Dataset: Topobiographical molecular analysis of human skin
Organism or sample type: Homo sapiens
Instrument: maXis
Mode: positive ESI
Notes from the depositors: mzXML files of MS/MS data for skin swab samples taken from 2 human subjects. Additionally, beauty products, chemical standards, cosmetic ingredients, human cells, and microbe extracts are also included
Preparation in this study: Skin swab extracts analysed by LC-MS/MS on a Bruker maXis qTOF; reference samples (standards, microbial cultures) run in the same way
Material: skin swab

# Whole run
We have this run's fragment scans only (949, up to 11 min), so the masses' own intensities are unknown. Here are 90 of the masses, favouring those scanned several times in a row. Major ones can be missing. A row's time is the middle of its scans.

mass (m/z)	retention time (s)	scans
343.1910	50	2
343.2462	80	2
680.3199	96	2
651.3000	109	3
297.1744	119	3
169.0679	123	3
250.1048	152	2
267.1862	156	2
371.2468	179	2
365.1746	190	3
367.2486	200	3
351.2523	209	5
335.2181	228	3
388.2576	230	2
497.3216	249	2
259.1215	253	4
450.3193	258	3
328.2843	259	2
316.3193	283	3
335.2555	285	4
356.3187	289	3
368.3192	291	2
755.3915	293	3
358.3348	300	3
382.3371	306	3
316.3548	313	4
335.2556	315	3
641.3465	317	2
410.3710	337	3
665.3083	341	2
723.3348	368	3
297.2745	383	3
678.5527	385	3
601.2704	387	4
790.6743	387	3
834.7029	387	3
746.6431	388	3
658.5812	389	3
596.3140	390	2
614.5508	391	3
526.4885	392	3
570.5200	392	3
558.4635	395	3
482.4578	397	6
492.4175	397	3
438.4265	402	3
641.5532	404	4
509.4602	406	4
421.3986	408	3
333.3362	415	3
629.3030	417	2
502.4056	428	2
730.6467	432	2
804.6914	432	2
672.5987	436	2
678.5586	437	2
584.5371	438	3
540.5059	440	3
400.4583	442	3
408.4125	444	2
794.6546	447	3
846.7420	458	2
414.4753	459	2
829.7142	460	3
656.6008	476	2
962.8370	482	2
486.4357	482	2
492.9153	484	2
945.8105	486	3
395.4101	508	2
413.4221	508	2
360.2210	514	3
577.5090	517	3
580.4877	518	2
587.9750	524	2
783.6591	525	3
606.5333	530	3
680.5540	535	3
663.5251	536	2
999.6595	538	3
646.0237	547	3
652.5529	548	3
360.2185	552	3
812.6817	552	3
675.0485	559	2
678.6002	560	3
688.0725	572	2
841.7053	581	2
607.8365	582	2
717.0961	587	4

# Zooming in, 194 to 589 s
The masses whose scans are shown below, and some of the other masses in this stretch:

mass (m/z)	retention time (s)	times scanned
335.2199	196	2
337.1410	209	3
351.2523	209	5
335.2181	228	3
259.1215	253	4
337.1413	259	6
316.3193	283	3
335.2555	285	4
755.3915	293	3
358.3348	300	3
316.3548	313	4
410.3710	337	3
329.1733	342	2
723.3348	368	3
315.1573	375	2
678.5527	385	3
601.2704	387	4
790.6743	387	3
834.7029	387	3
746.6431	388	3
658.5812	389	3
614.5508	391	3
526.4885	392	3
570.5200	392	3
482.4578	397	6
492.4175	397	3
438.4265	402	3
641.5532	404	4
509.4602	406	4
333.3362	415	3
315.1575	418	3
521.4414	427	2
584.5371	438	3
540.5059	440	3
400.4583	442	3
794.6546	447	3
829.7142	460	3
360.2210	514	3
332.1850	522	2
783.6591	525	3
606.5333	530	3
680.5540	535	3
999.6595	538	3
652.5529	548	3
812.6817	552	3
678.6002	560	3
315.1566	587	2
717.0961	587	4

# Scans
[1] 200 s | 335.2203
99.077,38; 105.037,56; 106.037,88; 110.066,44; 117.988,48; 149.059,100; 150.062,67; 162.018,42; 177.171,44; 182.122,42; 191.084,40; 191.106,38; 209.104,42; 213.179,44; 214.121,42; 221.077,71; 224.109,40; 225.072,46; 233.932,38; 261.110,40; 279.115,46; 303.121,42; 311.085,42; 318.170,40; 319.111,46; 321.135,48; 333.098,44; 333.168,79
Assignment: Tentative composition C18H32NaO4+. This ion alone may not settle the call. Much of the strong signal is not assigned to this ion.

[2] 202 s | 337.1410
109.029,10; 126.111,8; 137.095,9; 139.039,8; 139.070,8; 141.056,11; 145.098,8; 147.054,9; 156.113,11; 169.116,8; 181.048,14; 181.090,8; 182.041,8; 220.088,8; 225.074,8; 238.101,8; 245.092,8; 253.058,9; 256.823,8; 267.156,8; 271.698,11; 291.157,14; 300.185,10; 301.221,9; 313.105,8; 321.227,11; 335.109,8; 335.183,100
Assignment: Tentative composition C19H22NaO4+. This ion alone may not settle the call.

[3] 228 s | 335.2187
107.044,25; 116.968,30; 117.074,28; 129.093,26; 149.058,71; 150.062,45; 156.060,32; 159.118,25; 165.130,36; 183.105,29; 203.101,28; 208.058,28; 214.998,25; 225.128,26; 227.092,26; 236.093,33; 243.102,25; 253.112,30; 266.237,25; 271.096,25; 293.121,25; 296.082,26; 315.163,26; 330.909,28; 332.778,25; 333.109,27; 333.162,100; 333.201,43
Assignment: Tentative composition C20H31O4+. This scan alone may not settle the call.

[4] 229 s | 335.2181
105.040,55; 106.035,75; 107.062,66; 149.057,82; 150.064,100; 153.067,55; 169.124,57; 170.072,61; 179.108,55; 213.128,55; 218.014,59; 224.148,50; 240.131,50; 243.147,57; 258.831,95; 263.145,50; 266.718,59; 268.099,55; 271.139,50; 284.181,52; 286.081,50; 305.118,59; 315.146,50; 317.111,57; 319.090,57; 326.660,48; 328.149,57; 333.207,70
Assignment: Tentative composition C20H31O4+. This scan alone may not settle the call.

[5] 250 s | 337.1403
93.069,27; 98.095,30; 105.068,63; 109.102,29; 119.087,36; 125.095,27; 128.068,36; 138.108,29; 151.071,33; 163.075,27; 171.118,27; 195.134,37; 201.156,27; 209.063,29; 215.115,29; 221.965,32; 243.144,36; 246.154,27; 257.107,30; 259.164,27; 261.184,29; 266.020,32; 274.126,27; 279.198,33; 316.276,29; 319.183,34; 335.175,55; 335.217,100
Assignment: Tentative composition C19H22NaO4+. This ion alone may not settle the call.

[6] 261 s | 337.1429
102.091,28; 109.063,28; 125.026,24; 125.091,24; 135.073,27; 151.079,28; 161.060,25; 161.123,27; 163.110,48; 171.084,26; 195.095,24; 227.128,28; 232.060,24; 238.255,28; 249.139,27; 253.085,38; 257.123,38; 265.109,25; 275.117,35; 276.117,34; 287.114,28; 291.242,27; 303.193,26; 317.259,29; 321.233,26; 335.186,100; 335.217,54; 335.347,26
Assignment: Tentative composition C19H22NaO4+. This ion alone may not settle the call.

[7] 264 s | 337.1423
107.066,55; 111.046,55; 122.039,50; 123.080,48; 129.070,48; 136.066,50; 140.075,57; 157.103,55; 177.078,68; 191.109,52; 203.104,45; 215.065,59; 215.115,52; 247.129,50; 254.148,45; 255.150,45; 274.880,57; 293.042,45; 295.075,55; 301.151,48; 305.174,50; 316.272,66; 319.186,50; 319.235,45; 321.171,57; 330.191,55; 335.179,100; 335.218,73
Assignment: Tentative composition C19H22NaO4+. This ion alone may not settle the call.

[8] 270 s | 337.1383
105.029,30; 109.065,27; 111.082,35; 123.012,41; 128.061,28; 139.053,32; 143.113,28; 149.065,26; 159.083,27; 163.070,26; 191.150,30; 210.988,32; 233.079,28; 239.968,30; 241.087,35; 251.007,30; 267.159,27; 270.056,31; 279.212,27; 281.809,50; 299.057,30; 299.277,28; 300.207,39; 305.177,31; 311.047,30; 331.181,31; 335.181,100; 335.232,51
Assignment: Tentative composition C19H22NaO4+. This ion alone may not settle the call.

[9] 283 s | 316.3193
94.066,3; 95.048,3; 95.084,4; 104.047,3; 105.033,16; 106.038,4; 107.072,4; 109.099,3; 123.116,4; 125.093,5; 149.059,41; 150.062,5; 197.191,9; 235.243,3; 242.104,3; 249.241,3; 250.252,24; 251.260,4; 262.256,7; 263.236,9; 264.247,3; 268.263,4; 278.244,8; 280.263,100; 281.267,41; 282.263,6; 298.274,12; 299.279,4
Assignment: Tentative composition C19H42NO2+. This scan alone may not settle the call. Much of the strong signal is not assigned to this ion.

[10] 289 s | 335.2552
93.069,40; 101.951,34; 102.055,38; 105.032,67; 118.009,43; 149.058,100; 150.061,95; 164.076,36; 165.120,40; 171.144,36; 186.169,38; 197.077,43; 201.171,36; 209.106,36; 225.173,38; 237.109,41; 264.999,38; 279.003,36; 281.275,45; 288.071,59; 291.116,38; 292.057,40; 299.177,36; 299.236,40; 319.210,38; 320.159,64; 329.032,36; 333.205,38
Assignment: Tentative composition C19H36NaO3+. This ion alone may not settle the call.

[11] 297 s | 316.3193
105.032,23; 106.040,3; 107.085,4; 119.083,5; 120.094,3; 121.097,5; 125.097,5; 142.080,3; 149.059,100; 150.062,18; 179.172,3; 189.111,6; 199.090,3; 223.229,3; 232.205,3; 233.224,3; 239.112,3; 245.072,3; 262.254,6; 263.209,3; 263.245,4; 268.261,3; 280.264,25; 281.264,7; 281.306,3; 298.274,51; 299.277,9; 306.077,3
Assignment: Tentative composition C19H42NO2+. This scan alone may not settle the call.

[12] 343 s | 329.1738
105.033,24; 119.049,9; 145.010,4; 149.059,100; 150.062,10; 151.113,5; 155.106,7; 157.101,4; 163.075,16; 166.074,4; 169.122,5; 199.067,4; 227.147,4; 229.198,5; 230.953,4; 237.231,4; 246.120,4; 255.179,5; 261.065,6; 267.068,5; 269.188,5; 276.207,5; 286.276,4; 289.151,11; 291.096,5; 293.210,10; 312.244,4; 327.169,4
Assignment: Tentative composition C20H25O4+.
Peaks: 105.033 C7H5O+ | 119.049 C8H7O+ | 149.059 C9H9O2+ (C11H16O2 lost) | 155.106 C9H15O2+ (C11H10O2 lost) | 157.101 C12H13+ (C8H12O4 lost) | 163.075 C10H11O2+ (C10H14O2 lost) | 169.122 C10H17O2+ (C10H8O2 lost)

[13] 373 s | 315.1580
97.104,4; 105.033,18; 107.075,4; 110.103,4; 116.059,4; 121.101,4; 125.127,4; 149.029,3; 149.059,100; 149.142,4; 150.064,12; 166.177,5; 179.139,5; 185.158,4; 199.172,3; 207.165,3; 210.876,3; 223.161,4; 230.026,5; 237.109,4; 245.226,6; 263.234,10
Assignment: Tentative composition C19H23O4+. This scan alone may not settle the call.
Peaks: 105.033 C7H5O+ | 149.059 C9H9O2+ (C10H14O2 lost) | 237.109 C13H17O4+ (C6H6 lost)

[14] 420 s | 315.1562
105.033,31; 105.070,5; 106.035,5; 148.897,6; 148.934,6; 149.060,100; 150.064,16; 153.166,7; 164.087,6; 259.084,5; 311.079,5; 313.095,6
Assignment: Tentative composition C17H24NaO4+.
Peaks: 105.033 C7H5O+ | 105.070 C8H9+ | 149.060 C9H9O2+ (C8H15NaO2 lost)
Structure candidates for C17H24O4 [M+Na]+, most likely first: 2-octanoyloxyethyl benzoate, CCCCCCCC(=O)OCCOC(=O)c1ccccc1 (20%) | 2-(2-ethylhexanoyloxy)ethyl benzoate, CCCCC(CC)C(=O)OCCOC(=O)c1ccccc1 (5%) | other (75%)

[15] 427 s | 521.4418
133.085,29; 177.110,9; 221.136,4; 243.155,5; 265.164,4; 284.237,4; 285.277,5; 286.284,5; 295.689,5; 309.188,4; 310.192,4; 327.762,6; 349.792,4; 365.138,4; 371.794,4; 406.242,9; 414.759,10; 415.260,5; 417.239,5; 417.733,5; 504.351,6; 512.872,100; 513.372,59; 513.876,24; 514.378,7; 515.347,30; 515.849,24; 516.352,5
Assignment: Tentative composition C29H61O7+.

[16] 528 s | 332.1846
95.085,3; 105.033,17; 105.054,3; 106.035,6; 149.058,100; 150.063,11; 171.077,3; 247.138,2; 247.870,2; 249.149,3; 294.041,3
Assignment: Tentative composition C19H26NO4+. This scan alone may not settle the call.
Peaks: 105.033 C7H5O+ | 149.058 C9H9O2+ (C10H17NO2 lost)

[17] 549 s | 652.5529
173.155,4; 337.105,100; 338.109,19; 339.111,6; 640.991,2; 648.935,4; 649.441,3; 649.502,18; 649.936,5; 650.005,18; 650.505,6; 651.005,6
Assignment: Tentative composition C39H74NO6+. This ion alone may not settle the call.

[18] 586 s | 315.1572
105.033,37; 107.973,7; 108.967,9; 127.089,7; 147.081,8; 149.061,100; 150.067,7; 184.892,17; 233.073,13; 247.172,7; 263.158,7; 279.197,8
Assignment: Tentative composition C19H23O4+.

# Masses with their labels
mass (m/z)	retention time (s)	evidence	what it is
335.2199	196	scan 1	tentatively C18H32NaO4+ (the spectrum may be mixed)
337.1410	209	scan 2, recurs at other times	tentatively C19H22NaO4+ (perhaps background, or a peak's tail)
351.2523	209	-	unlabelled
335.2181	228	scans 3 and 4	tentatively C20H31O4+
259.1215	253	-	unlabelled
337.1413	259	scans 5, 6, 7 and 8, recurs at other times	tentatively C19H22NaO4+ (perhaps background, or a peak's tail)
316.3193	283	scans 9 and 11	tentatively C19H42NO2+ (the spectrum may be mixed)
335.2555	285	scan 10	tentatively C19H36NaO3+
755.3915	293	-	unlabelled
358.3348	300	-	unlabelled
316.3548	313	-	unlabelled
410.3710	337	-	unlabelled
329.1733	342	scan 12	tentatively C20H25O4+
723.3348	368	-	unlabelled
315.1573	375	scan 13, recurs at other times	tentatively C19H23O4+ (perhaps background, or a peak's tail)
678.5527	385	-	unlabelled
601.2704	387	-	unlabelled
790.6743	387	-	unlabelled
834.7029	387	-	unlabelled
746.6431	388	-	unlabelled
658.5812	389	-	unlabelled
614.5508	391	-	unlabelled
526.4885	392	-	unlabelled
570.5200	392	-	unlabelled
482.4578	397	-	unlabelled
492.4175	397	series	probably an ethoxylated polymer, in a series with steps of C2H4O
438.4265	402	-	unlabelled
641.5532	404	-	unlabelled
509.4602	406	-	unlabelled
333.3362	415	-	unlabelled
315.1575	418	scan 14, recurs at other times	tentatively C17H24NaO4+ (perhaps background, or a peak's tail)
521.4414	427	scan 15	tentatively C29H61O7+, in a PEG-type series, so probably a contaminant
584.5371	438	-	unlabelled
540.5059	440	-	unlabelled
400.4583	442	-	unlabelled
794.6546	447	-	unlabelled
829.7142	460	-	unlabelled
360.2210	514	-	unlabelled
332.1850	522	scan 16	tentatively C19H26NO4+
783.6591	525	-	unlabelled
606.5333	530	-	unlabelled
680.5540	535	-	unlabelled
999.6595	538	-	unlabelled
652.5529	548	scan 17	tentatively C39H74NO6+
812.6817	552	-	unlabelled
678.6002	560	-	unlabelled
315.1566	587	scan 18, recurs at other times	tentatively C19H23O4+ (perhaps background, or a peak's tail)
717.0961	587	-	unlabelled